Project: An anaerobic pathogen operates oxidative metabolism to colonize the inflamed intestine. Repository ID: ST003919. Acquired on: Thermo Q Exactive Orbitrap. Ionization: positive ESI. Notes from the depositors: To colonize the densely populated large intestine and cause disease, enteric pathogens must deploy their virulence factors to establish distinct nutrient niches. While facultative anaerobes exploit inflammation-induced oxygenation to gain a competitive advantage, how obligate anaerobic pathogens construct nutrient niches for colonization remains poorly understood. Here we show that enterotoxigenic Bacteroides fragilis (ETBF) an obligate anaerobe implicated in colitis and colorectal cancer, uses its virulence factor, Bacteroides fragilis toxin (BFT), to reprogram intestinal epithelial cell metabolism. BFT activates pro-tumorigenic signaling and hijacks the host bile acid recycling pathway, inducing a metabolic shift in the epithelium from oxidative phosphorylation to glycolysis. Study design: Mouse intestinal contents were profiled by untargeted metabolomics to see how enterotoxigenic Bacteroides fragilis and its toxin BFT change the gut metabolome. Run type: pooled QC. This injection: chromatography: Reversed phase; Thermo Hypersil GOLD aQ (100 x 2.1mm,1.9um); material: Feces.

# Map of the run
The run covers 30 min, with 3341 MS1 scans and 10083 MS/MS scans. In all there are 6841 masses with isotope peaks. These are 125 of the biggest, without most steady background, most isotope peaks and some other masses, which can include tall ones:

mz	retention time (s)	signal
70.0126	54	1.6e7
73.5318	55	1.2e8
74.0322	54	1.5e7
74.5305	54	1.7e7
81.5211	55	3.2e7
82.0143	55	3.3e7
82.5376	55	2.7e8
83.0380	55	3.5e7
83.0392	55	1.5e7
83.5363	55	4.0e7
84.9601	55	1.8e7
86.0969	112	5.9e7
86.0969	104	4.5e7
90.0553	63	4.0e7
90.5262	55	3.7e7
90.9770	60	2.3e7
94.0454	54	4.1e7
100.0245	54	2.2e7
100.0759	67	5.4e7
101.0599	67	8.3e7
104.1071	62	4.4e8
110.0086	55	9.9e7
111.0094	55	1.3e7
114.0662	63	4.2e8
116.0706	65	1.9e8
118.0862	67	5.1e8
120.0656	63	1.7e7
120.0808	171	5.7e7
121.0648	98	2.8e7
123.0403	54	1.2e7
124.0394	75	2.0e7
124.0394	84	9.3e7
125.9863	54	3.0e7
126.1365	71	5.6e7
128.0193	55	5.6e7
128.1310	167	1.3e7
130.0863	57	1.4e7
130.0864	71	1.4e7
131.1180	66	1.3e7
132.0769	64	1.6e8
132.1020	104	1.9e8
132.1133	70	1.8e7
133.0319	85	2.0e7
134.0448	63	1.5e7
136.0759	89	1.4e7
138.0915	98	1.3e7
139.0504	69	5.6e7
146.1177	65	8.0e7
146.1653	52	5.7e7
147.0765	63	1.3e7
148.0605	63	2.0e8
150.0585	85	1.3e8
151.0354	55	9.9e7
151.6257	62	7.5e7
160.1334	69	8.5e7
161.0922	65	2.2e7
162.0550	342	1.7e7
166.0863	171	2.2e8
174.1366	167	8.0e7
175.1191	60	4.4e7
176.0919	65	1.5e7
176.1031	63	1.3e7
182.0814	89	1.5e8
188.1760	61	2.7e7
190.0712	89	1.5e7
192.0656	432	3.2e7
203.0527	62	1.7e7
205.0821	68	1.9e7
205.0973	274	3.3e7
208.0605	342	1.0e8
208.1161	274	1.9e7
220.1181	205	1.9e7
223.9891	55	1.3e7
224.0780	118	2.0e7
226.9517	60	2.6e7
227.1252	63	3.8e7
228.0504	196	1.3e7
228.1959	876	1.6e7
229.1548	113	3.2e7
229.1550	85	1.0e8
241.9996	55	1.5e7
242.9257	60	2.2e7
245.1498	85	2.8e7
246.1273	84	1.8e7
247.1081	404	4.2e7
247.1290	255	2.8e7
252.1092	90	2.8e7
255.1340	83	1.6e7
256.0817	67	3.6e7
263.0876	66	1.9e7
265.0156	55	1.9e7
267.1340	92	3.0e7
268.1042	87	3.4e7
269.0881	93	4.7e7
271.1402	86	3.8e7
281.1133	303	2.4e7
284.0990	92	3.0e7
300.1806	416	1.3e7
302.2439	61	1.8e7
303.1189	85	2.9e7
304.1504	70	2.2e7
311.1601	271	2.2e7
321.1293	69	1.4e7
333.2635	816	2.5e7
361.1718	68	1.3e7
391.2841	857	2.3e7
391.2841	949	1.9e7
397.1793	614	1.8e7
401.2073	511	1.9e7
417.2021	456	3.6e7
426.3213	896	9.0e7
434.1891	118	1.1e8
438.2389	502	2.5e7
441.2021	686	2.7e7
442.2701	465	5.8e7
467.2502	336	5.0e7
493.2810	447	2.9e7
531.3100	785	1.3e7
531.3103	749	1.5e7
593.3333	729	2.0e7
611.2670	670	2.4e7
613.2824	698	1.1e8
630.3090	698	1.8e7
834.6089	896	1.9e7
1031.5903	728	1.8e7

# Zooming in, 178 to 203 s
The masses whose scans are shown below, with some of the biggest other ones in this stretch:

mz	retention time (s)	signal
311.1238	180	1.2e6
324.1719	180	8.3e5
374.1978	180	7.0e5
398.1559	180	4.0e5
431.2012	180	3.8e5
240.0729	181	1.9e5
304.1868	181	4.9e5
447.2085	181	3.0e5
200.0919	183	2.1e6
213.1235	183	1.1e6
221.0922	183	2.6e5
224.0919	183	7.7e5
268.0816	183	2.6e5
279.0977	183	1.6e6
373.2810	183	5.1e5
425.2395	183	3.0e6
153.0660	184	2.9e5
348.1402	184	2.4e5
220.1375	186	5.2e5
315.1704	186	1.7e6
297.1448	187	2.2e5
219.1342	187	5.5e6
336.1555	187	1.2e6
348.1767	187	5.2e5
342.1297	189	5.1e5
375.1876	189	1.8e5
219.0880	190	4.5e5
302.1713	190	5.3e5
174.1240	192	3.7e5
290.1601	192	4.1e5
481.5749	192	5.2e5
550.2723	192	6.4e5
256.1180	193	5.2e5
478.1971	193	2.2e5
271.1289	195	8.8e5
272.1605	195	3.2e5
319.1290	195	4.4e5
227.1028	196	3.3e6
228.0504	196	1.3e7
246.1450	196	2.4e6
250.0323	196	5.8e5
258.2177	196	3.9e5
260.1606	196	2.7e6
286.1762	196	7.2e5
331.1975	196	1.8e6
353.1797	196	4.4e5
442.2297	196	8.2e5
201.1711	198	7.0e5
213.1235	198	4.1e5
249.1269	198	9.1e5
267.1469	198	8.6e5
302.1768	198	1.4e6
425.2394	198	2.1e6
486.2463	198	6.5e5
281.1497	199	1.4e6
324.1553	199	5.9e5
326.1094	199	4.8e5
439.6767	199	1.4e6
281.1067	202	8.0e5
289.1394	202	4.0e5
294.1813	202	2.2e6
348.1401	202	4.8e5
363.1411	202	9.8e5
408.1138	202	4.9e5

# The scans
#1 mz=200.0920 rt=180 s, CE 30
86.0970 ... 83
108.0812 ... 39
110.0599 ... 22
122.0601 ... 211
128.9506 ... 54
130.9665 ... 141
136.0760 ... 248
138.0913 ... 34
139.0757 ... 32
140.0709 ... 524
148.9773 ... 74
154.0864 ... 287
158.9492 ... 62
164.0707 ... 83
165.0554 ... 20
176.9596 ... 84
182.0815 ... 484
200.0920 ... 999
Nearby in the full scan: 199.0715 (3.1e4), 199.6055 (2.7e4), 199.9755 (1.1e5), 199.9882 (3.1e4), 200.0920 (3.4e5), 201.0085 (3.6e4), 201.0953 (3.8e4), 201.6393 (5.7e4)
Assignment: Composition C9H14NO4+; not identified further.
Candidates for C9H13NO4 [M+H]+, with the chance of each:
2-(4-acetyl-5-methyl-2-oxopyrrolidin-3-yl)acetic acid, CC(=O)C1C(C)NC(=O)C1CC(=O)O (0.12)
none of these (0.88)
Assigned peaks:
200.0920 = C9H14NO4+ (precursor)
182.0815 = C9H12NO3+ loss of H2O
164.0707 = C9H10NO2+ loss of 2 H2O
154.0864 = C8H12NO2+ loss of CH2O2
140.0709 = C7H10NO2+ loss of C2H4O2
139.0757 = C8H11O2+ loss of CH3NO2
138.0913 = C8H12NO+ loss of CH2O3
136.0760 = C8H10NO+ loss of CH2O2 + H2O
122.0601 = C7H8NO+ loss of C2H6O3
110.0599 = C6H8NO+ loss of C3H6O3
108.0812 = C7H10N+ loss of C2H4O4
86.0970 = C5H12N+

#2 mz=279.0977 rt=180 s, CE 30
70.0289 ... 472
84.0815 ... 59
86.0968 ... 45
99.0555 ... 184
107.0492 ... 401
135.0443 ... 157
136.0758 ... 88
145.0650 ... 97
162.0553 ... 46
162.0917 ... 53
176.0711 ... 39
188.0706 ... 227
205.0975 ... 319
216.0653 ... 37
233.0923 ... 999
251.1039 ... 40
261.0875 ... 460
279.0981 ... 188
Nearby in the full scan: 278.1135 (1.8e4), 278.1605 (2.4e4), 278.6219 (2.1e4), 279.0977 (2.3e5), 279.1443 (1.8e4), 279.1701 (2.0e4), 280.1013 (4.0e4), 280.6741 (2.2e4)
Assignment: Composition C13H15N2O5+; not identified further. May be an in-source fragment.
Assigned peaks:
279.0981 = C13H15N2O5+ (precursor)
261.0875 = C13H13N2O4+ loss of H2O
233.0923 = C12H13N2O3+ loss of CH2O2
205.0975 = C11H13N2O2+ loss of C2H2O3
188.0706 = C11H10NO2+ loss of C2H5NO3
162.0917 = C10H12NO+
162.0553 = C9H8NO2+
145.0650 = C10H9O+
136.0758 = C8H10NO+
135.0443 = C8H7O2+
107.0492 = C7H7O+
99.0555 = C4H7N2O+
84.0815 = C5H10N+
70.0289 = C3H4NO+

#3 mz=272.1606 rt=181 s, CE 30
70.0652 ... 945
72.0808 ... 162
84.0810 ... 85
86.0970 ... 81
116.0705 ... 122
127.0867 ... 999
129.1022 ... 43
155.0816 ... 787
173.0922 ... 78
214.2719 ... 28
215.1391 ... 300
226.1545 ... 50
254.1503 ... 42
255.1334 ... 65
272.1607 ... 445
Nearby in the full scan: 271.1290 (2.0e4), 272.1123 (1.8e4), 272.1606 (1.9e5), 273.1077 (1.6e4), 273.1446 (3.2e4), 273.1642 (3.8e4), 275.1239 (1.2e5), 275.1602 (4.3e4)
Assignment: Tentatively Gly-Pro-Val, CC(C)C(NC(=O)C1CCCN1C(=O)CN)C(=O)O or a related isomer (C12H21N3O4, [M+H]+). Class: Polypeptides.
Assigned peaks:
272.1607 = C12H22N3O4+ (precursor)
255.1334 = C12H19N2O4+ loss of NH3
254.1503 = C12H20N3O3+ loss of H2O
226.1545 = C11H20N3O2+ loss of CH2O2
215.1391 = C10H19N2O3+ loss of C2H3NO
173.0922 = C7H13N2O3+ loss of C5H9NO
155.0816 = C7H11N2O2+
129.1022 = C6H13N2O+
127.0867 = C6H11N2O+
116.0705 = C5H10NO2+
86.0970 = C5H12N+
84.0810 = C5H10N+
72.0808 = C4H10N+
70.0652 = C4H8N+

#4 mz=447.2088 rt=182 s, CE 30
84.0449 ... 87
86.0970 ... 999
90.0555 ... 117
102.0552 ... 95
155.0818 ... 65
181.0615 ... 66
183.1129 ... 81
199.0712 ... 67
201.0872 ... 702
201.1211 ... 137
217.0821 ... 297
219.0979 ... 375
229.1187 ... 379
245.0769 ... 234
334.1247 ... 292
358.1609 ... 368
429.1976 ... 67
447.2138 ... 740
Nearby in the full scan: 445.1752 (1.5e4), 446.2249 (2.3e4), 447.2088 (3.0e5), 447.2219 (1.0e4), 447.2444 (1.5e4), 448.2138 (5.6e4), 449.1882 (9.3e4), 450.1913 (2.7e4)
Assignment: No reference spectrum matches. Ranked ion formulas (unconfirmed): C18H31N4O9+, score 0.80. The first would be C18H30N4O9 as [M+H]+. Assuming C18H31N4O9+: fragment formulas: 429.1976 C18H29N4O8+, 358.1609 C15H24N3O7+, 334.1247 C12H20N3O8+, 245.0769 C9H13N2O6+, 229.1187 C10H17N2O4+, 219.0979 C8H15N2O5+, 217.0821 C8H13N2O5+, 201.0872 C8H13N2O4+, 199.0712 C8H11N2O4+, 183.1129 C9H15N2O2+, 181.0615 C8H9N2O3+, 155.0818 C7H11N2O2+, 102.0552 C4H8NO2+, 90.0555 C3H8NO2+, 86.0970 C5H12N+, 84.0449 C4H6NO+.

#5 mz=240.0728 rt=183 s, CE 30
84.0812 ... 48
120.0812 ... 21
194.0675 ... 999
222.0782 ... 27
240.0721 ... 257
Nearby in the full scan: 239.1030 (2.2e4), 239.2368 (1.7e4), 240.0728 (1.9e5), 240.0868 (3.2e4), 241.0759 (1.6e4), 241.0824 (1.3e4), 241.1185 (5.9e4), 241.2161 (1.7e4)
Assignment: Best ion formula, uncertain: C8H10N5O4+.
Assigned peaks:
240.0721 = C8H10N5O4+ (precursor)
194.0675 = C7H8N5O2+ loss of CH2O2
84.0812 = C5H10N+

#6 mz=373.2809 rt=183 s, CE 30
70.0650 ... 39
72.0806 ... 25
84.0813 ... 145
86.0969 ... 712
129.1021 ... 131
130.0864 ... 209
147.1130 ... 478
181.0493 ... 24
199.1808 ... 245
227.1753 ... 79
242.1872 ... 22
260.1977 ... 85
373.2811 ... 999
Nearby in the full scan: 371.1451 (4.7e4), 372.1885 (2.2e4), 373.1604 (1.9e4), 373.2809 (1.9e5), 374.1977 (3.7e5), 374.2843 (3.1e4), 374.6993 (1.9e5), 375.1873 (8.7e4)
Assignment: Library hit: isoleucylisoleucyllysine; C18H36N4O4; [M+H]+; C(=O)(NC(CCCCN)C(=O)O)C(NC(=O)C(N)C(C)CC)C(C)CC. Isomers are not excluded.
Assigned peaks:
373.2811 = C18H37N4O4+ (precursor)
260.1977 = C12H26N3O3+
242.1872 = C12H24N3O2+
227.1753 = C12H23N2O2+
199.1808 = C11H23N2O+
147.1130 = C6H15N2O2+
130.0864 = C6H12NO2+
129.1021 = C6H13N2O+
86.0969 = C5H12N+
84.0813 = C5H10N+
72.0806 = C4H10N+
70.0650 = C4H8N+

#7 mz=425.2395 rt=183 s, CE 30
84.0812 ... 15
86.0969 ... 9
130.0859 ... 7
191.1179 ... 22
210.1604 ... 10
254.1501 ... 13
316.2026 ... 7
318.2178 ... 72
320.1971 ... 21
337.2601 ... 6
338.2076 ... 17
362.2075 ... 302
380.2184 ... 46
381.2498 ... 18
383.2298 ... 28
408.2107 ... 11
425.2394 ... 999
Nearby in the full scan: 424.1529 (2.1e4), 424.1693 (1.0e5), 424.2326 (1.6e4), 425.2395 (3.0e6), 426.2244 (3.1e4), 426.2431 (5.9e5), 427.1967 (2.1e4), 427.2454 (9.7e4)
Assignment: Composition C20H33N4O6+; not identified further.
Assigned peaks:
425.2394 = C20H33N4O6+ (precursor)
383.2298 = C18H31N4O5+ loss of C2H2O
381.2498 = C19H33N4O4+ loss of CO2
380.2184 = C19H30N3O5+ loss of CH3NO
362.2075 = C19H28N3O4+ loss of CH5NO2
338.2076 = C17H28N3O4+ loss of C3H5NO2
320.1971 = C17H26N3O3+
318.2178 = C18H28N3O2+
254.1501 = C12H20N3O3+
191.1179 = C11H15N2O+
84.0812 = C5H10N+

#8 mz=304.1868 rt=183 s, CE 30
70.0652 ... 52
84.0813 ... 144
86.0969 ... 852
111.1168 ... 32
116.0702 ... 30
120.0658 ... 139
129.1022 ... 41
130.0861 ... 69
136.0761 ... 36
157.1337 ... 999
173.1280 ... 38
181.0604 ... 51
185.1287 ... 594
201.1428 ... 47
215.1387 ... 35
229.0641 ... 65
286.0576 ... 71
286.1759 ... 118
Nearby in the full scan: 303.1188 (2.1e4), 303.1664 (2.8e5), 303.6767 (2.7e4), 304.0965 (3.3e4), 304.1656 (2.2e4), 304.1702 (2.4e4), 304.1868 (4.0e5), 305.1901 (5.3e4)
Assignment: C13H26N3O5+; most likely C13H25N3O5 as [M+H]+. No structure assigned. Class: Polypeptides.
Assigned peaks:
286.1759 = C13H24N3O4+ loss of H2O
185.1287 = C9H17N2O2+
157.1337 = C8H17N2O+
130.0861 = C6H12NO2+
129.1022 = C6H13N2O+
120.0658 = C4H10NO3+
86.0969 = C5H12N+
84.0813 = C5H10N+
70.0652 = C4H8N+

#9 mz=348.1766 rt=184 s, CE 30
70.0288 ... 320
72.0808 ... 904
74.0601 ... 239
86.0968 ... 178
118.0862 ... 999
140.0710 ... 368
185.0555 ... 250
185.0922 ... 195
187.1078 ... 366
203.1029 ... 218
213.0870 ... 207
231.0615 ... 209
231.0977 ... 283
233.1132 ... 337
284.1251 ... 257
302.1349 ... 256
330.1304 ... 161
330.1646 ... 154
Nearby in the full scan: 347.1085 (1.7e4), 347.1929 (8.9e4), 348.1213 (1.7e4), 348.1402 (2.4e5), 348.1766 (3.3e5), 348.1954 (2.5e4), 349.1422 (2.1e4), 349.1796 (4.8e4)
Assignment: C14H26N3O7+; most likely C14H25N3O7 as [M+H]+. No structure assigned.
Assigned peaks:
302.1349 = C12H20N3O6+ loss of C2H6O
284.1251 = C12H18N3O5+
233.1132 = C9H17N2O5+
231.0977 = C9H15N2O5+
231.0615 = C8H11N2O6+
213.0870 = C9H13N2O4+
203.1029 = C8H15N2O4+
187.1078 = C8H15N2O3+
185.0922 = C8H13N2O3+
185.0555 = C7H9N2O4+
140.0710 = C7H10NO2+
118.0862 = C5H12NO2+
86.0968 = C5H12N+
74.0601 = C3H8NO+
72.0808 = C4H10N+
70.0288 = C3H4NO+

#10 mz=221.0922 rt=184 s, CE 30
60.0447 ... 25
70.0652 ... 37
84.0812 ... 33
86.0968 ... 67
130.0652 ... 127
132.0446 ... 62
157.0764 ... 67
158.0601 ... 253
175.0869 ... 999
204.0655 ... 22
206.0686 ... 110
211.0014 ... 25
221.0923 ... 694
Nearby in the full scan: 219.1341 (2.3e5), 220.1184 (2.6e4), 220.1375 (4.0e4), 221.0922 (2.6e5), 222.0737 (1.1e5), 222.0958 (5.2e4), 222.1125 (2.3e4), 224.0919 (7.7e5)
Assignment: C11H13N2O3+; most likely C11H12N2O3 as [M+H]+. No structure assigned.
Candidates for C11H12N2O3 [M+H]+, with the chance of each:
Oxindolylalanine, NC(CC1C(=O)Nc2ccccc21)C(=O)O (0.37)
O=C(O)C1CC2c3ccccc3NOC2N1 (0.04)
2-(3-amino-2-oxo-3,4-dihydro-1H-quinolin-4-yl)acetic acid, NC1C(=O)Nc2ccccc2C1CC(=O)O (0.04)
O=C(O)C1CC2(O)c3ccccc3NC2N1 (0.03)
none of these (0.52)
Assigned peaks:
221.0923 = C11H13N2O3+ (precursor)
206.0686 = C10H10N2O3+•
175.0869 = C10H11N2O+ loss of CH2O2
158.0601 = C10H8NO+ loss of CH5NO2
157.0764 = C10H9N2+ loss of CH2O2 + H2O
132.0446 = C8H6NO+ loss of C3H7NO2
130.0652 = C9H8N+ loss of C2H5NO3

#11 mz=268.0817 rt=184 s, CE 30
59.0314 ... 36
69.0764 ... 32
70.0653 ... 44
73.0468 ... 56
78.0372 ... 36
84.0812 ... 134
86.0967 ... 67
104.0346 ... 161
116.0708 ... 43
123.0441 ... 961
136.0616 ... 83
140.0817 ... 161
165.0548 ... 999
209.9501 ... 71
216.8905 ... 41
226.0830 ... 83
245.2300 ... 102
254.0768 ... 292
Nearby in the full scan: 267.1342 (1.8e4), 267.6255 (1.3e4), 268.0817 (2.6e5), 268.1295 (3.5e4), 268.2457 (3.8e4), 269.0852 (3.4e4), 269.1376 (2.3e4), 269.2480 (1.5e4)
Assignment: C12H14NO6+; most likely C12H13NO6 as [M+H]+. No structure assigned.
Assigned peaks:
165.0548 = C9H9O3+
123.0441 = C7H7O2+
116.0708 = C5H10NO2+
104.0346 = C3H6NO3+
84.0812 = C5H10N+
70.0653 = C4H8N+

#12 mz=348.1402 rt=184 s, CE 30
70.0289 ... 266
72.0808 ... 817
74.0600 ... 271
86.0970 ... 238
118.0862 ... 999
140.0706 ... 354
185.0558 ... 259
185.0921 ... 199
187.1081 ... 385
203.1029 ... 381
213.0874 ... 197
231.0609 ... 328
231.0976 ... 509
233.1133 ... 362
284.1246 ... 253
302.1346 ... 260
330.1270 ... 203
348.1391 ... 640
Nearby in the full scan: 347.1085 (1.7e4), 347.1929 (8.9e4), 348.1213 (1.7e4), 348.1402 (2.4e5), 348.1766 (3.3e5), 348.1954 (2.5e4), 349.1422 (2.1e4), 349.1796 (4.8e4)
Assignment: Tentatively Asp-Asp-Val, CC(C)C(NC(=O)C(CC(=O)O)NC(=O)C(N)CC(=O)O)C(=O)O or a related isomer (C13H21N3O8, [M+H]+). The spectrum may be mixed.
Candidates for C13H21N3O8 [M+H]+, with the chance of each:
Asp-Asp-Val, CC(C)C(NC(=O)C(CC(=O)O)NC(=O)C(N)CC(=O)O)C(=O)O (0.26)
none of these (0.74)
Assigned peaks:
348.1391 = C13H22N3O8+ (precursor)
302.1346 = C12H20N3O6+ loss of CH2O2
284.1246 = C12H18N3O5+ loss of CH2O2 + H2O
233.1133 = C9H17N2O5+
231.0976 = C9H15N2O5+
231.0609 = C8H11N2O6+
213.0874 = C9H13N2O4+
203.1029 = C8H15N2O4+
187.1081 = C8H15N2O3+
185.0921 = C8H13N2O3+
185.0558 = C7H9N2O4+
140.0706 = C7H10NO2+
118.0862 = C5H12NO2+
86.0970 = C5H12N+
74.0600 = C3H8NO+
72.0808 = C4H10N+
70.0289 = C3H4NO+

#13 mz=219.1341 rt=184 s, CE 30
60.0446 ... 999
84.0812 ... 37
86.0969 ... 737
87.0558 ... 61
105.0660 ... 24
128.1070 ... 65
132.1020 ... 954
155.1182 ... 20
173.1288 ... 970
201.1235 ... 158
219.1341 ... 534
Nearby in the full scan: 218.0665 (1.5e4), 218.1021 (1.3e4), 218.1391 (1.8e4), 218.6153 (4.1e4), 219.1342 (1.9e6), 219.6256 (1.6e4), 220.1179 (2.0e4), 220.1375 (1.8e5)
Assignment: [M+H]+ of Serylleucine (C9H18N2O4); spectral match. CC(C)CC(NC(=O)C(N)CO)C(=O)O No standard was run, so an isomer is possible.
Assigned peaks:
219.1341 = C9H19N2O4+ (precursor)
201.1235 = C9H17N2O3+ loss of H2O
173.1288 = C8H17N2O2+ loss of CH2O2
155.1182 = C8H15N2O+ loss of CH2O2 + H2O
132.1020 = C6H14NO2+ loss of C3H5NO2
128.1070 = C7H14NO+ loss of C2H5NO3
105.0660 = C3H9N2O2+
87.0558 = C3H7N2O+
86.0969 = C5H12N+
84.0812 = C5H10N+
60.0446 = C2H6NO+

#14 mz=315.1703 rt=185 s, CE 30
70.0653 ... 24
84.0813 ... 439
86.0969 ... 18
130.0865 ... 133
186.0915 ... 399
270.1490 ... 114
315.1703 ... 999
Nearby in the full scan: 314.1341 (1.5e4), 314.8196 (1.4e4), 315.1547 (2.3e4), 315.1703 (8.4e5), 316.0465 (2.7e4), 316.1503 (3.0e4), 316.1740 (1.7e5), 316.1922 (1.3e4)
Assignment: Composition C18H23N2O3+; not identified further.
Assigned peaks:
315.1703 = C18H23N2O3+ (precursor)
270.1490 = C17H20NO2+ loss of CH3NO
186.0915 = C12H12NO+
130.0865 = C6H12NO2+
86.0969 = C5H12N+
84.0813 = C5H10N+
70.0653 = C4H8N+

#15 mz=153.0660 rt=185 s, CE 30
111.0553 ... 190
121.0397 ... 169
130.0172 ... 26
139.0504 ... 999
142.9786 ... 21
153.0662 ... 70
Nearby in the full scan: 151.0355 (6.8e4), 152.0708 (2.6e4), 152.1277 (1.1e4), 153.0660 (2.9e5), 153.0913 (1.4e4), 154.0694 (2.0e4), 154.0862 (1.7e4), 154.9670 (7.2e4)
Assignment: Composition C7H9N2O2+; not identified further.
Assigned peaks:
153.0662 = C7H9N2O2+ (precursor)
139.0504 = C6H7N2O2+ loss of CH2
121.0397 = C6H5N2O+ loss of CH4O
111.0553 = C5H7N2O+ loss of C2H2O

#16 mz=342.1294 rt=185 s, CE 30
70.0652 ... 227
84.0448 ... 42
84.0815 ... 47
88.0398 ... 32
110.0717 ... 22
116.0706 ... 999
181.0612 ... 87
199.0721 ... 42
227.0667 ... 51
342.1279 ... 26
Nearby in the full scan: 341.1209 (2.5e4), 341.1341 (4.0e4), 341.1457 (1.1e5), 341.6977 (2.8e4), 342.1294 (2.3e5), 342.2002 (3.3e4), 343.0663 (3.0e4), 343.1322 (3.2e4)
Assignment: C14H20N3O7+; most likely C14H19N3O7 as [M+H]+. No structure assigned.
Candidates, with the chance of each:
O=C(O)CC(NC(=O)C1CCC(=O)N1)C(=O)N1CCCC1C(=O)O as [M+H]+ (in silico) (0.21)
Glu-Asp-Pro, NC(CCC(=O)O)C(=O)NC(CC(=O)O)C(=O)N1CCCC1C(=O)O as [M+H-H2O]+ (0.03)
none of these (0.76)
Assigned peaks:
342.1279 = C14H20N3O7+ (precursor)
227.0667 = C9H11N2O5+
199.0721 = C8H11N2O4+
181.0612 = C8H9N2O3+
116.0706 = C5H10NO2+
84.0815 = C5H10N+
84.0448 = C4H6NO+
70.0652 = C4H8N+

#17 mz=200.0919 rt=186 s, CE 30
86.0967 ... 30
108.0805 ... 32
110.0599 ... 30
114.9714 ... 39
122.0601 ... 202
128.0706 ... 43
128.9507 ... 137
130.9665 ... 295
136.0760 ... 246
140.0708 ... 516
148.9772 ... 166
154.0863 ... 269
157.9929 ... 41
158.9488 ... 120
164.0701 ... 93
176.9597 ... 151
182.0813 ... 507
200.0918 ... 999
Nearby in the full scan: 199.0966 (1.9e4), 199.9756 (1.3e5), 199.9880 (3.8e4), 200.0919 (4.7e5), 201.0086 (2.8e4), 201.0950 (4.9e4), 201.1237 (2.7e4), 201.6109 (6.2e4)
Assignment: Composition C9H14NO4+; not identified further.
Candidates for C9H13NO4 [M+H]+, with the chance of each:
2-(4-acetyl-5-methyl-2-oxopyrrolidin-3-yl)acetic acid, CC(=O)C1C(C)NC(=O)C1CC(=O)O (0.12)
none of these (0.88)
Assigned peaks:
200.0918 = C9H14NO4+ (precursor)
182.0813 = C9H12NO3+ loss of H2O
164.0701 = C9H10NO2+ loss of 2 H2O
154.0863 = C8H12NO2+ loss of CH2O2
140.0708 = C7H10NO2+ loss of C2H4O2
136.0760 = C8H10NO+ loss of CH2O2 + H2O
128.0706 = C6H10NO2+ loss of C3H4O2
122.0601 = C7H8NO+ loss of C2H6O3
110.0599 = C6H8NO+ loss of C3H6O3
108.0805 = C7H10N+ loss of C2H4O4
86.0967 = C5H12N+

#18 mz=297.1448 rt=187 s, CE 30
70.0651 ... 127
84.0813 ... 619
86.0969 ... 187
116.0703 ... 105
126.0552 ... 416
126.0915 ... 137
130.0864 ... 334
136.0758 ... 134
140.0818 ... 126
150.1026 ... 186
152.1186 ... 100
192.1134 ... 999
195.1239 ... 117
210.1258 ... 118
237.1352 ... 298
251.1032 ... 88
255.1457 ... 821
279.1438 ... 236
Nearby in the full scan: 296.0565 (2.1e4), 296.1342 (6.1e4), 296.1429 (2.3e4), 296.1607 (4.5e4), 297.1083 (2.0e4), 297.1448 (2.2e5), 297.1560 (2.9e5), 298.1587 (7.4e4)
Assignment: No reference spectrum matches. Formula: undetermined. Fragments with one fitting formula: 152.1186 C8H14N3+, 150.1026 C8H12N3+, 140.0818 C6H10N3O+, 136.0758 C8H10NO+, 130.0864 C6H12NO2+, 126.0915 C7H12NO+, 126.0552 C6H8NO2+, 116.0703 C5H10NO2+, 86.0969 C5H12N+, 84.0813 C5H10N+, 70.0651 C4H8N+. The spectrum may be mixed.

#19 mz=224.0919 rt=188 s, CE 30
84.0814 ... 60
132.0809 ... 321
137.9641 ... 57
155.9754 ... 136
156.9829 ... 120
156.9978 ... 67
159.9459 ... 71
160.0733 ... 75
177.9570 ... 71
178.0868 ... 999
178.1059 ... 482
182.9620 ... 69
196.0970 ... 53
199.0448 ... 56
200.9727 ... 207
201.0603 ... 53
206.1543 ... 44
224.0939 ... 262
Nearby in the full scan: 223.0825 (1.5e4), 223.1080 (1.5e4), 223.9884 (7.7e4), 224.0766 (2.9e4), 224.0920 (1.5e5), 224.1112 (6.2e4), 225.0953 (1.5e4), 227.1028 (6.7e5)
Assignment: Best ion formula, uncertain: C11H14NO4+. The call may need more than this one scan. The spectrum may be mixed.
Assigned peaks:
224.0939 = C11H14NO4+ (precursor)
196.0970 = C10H14NO3+ loss of CO
178.0868 = C10H12NO2+ loss of CH2O2
132.0809 = C9H10N+ loss of C2H4O4
84.0814 = C5H10N+

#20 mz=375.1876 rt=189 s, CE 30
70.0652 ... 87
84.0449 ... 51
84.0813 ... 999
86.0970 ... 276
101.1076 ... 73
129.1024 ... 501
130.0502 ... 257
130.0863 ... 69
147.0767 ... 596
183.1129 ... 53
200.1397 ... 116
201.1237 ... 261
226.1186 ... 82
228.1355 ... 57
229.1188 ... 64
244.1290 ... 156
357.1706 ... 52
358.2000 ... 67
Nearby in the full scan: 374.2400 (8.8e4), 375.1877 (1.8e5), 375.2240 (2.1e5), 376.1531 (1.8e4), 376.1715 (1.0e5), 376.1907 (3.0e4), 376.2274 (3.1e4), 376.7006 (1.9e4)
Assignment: Tentatively Leu-Asp-Gln, CC(C)CC(N)C(=O)NC(CC(=O)O)C(=O)NC(CCC(N)=O)C(=O)O or a related isomer (C15H26N4O7, [M+H]+). The spectrum may be mixed.
Assigned peaks:
244.1290 = C10H18N3O4+
229.1188 = C10H17N2O4+
226.1186 = C10H16N3O3+
201.1237 = C9H17N2O3+
200.1397 = C9H18N3O2+
183.1129 = C9H15N2O2+
147.0767 = C5H11N2O3+
130.0863 = C6H12NO2+
130.0502 = C5H8NO3+
129.1024 = C6H13N2O+
101.1076 = C5H13N2+
86.0970 = C5H12N+
84.0813 = C5H10N+
84.0449 = C4H6NO+
70.0652 = C4H8N+

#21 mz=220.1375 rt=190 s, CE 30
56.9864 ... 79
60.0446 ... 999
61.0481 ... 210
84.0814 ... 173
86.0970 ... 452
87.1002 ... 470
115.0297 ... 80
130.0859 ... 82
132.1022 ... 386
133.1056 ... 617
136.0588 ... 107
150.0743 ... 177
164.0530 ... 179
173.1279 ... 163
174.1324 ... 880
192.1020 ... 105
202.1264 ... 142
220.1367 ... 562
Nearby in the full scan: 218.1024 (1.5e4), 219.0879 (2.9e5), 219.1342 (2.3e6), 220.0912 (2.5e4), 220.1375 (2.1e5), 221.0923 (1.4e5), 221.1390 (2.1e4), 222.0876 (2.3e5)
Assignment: Composition C9H19N2O4+; not identified further. What was isolated is the M+1 isotope of that ion.

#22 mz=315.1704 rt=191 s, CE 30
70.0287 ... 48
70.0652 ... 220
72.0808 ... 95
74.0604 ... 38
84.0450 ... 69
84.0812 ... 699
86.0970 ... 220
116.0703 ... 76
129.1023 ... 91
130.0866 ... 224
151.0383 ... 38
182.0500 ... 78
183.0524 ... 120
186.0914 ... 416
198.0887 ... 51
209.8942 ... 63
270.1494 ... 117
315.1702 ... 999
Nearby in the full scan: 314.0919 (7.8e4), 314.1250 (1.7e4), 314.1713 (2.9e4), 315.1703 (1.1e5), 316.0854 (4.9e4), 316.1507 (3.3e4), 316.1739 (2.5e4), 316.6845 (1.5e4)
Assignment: Composition C18H23N2O3+; not identified further. A better scan would help confirm this.
Assigned peaks:
315.1702 = C18H23N2O3+ (precursor)
270.1494 = C17H20NO2+ loss of CH3NO
186.0914 = C12H12NO+
151.0383 = C8H7O3+
130.0866 = C6H12NO2+
129.1023 = C6H13N2O+
116.0703 = C5H10NO2+
86.0970 = C5H12N+
84.0812 = C5H10N+
84.0450 = C4H6NO+
74.0604 = C3H8NO+
72.0808 = C4H10N+
70.0652 = C4H8N+
70.0287 = C3H4NO+

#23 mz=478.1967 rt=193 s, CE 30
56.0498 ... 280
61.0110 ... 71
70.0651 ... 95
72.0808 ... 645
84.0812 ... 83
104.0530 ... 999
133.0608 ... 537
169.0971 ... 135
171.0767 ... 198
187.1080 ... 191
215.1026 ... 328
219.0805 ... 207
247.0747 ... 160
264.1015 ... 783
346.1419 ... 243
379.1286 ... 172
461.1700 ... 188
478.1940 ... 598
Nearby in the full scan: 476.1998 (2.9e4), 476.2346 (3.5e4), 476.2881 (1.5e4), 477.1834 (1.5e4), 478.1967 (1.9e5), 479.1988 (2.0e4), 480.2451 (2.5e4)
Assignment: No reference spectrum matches. Formula: undetermined. Neutral losses: NH3 to 461.1700. Fragments with one fitting formula: 171.0767 C7H11N2O3+, 169.0971 C8H13N2O2+, 84.0812 C5H10N+, 72.0808 C4H10N+, 70.0651 C4H8N+, 56.0498 C3H6N+.

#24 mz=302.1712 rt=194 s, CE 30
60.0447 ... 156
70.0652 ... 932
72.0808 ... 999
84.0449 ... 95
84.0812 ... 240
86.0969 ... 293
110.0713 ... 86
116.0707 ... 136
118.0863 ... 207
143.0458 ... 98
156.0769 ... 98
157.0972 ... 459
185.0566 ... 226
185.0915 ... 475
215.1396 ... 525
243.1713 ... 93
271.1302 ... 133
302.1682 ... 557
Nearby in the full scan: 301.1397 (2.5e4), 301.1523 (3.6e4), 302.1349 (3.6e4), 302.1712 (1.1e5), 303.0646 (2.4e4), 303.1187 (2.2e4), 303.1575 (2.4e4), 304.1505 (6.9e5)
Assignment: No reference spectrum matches. Ranked ion formulas (unconfirmed): C13H24N3O5+, score 0.44. Neutral losses: CH5N to 271.1302. Fragments with one fitting formula: 157.0972 C7H13N2O2+, 156.0769 C6H10N3O2+, 143.0458 C5H7N2O3+, 118.0863 C5H12NO2+, 116.0707 C5H10NO2+, 110.0713 C5H8N3+, 86.0969 C5H12N+, 84.0812 C5H10N+, 84.0449 C4H6NO+, 72.0808 C4H10N+, 70.0652 C4H8N+, 60.0447 C2H6NO+.

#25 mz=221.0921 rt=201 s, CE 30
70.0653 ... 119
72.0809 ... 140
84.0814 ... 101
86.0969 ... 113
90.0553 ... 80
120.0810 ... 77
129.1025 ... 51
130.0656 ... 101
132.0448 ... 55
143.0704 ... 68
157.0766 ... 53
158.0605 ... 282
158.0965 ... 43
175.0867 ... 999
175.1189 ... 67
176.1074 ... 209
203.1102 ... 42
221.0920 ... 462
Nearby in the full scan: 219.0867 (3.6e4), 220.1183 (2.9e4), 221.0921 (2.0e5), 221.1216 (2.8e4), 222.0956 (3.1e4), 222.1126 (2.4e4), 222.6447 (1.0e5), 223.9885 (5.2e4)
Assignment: [M+H]+ of C11H12N2O3; best candidate, uncertain: Oxindolylalanine, NC(CC1C(=O)Nc2ccccc21)C(=O)O.
Candidates for C11H12N2O3 [M+H]+, with the chance of each:
Oxindolylalanine, NC(CC1C(=O)Nc2ccccc21)C(=O)O (0.58)
5-hydroxy-l-tryptophan, NC(Cc1c[nH]c2ccc(O)cc12)C(=O)O (0.04)
2-(3-pyridin-3-ylprop-2-enoylamino)propanoic acid, CC(NC(=O)C=Cc1cccnc1)C(=O)O (0.03)
none of these (0.35)
Assigned peaks:
221.0920 = C11H13N2O3+ (precursor)
175.0867 = C10H11N2O+ loss of CH2O2
158.0605 = C10H8NO+ loss of CH5NO2
157.0766 = C10H9N2+ loss of CH2O2 + H2O
143.0704 = C7H11O3+ loss of C4H2N2
132.0448 = C8H6NO+ loss of C3H7NO2
130.0656 = C9H8N+ loss of C2H5NO3
120.0810 = C8H10N+
90.0553 = C3H8NO2+
84.0814 = C5H10N+
70.0653 = C4H8N+

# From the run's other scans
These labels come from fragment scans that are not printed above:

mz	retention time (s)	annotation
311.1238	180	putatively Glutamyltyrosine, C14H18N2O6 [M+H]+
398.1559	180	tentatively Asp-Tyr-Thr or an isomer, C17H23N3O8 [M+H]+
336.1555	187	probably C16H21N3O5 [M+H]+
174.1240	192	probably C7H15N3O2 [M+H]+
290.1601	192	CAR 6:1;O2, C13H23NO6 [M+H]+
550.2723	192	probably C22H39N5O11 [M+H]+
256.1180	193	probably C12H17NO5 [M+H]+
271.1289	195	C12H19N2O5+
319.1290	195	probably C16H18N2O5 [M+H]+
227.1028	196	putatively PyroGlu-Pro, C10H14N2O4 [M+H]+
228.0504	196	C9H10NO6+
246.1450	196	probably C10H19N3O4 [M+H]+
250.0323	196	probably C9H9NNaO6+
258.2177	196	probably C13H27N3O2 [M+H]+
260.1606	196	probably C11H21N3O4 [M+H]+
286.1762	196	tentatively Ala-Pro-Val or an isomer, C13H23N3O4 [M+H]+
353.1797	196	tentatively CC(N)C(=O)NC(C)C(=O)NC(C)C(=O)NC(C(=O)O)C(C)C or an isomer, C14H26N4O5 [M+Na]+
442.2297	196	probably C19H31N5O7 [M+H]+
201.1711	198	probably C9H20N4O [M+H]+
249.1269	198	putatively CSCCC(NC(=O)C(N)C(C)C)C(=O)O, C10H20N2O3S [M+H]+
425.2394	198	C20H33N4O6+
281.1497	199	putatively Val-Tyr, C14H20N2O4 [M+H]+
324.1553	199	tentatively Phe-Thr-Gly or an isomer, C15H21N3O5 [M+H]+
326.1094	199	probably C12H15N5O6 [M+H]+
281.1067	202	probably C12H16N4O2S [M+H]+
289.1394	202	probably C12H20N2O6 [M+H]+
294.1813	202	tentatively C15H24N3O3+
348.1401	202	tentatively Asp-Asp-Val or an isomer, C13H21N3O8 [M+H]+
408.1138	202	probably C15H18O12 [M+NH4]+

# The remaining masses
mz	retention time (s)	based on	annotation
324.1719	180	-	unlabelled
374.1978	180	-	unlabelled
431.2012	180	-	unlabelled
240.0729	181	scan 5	tentatively C8H10N5O4+
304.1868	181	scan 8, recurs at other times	probably C13H25N3O5 [M+H]+ (perhaps background, or a peak's tail)
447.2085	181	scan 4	unlabelled
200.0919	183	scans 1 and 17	C9H14NO4+
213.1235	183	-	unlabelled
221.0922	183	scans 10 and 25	tentatively Oxindolylalanine, C11H12N2O3 [M+H]+
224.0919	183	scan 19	tentatively C11H14NO4+ (the spectrum may be mixed)
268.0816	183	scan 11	probably C12H13NO6 [M+H]+
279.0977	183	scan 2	C13H15N2O5+
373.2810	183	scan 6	putatively isoleucylisoleucyllysine or an isomer, C18H36N4O4 [M+H]+
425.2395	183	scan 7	C20H33N4O6+
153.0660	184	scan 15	C7H9N2O2+
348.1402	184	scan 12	tentatively Asp-Asp-Val or an isomer, C13H21N3O8 [M+H]+ (the spectrum may be mixed)
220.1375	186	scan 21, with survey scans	probably an isotope peak of 219.1342
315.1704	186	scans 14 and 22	C18H23N2O3+
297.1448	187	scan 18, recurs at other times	unlabelled (perhaps background, or a peak's tail)
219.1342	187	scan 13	putatively Serylleucine or an isomer, C9H18N2O4 [M+H]+
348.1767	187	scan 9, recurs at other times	probably C14H25N3O7 [M+H]+ (perhaps background, or a peak's tail)
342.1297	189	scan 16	probably C14H19N3O7 [M+H]+
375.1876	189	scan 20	tentatively Leu-Asp-Gln or an isomer, C15H26N4O7 [M+H]+ (the spectrum may be mixed)
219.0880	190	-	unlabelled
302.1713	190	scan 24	unlabelled
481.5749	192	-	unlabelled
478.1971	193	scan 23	unlabelled
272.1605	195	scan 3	tentatively Gly-Pro-Val or an isomer, C12H21N3O4 [M+H]+
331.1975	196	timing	probably [M+H]+ of the molecule that gives 353.1797 (C14H26N4O5)
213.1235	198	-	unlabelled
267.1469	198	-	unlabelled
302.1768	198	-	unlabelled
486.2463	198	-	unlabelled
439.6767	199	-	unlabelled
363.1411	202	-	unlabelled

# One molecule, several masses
- At 196 s, 2 masses probably come from one molecule, tentatively CC(N)C(=O)NC(C)C(=O)NC(C)C(=O)NC(C(=O)O)C(C)C or an isomer (C14H26N4O5): 353.1797 [M+Na]+ and 331.1975 [M+H]+.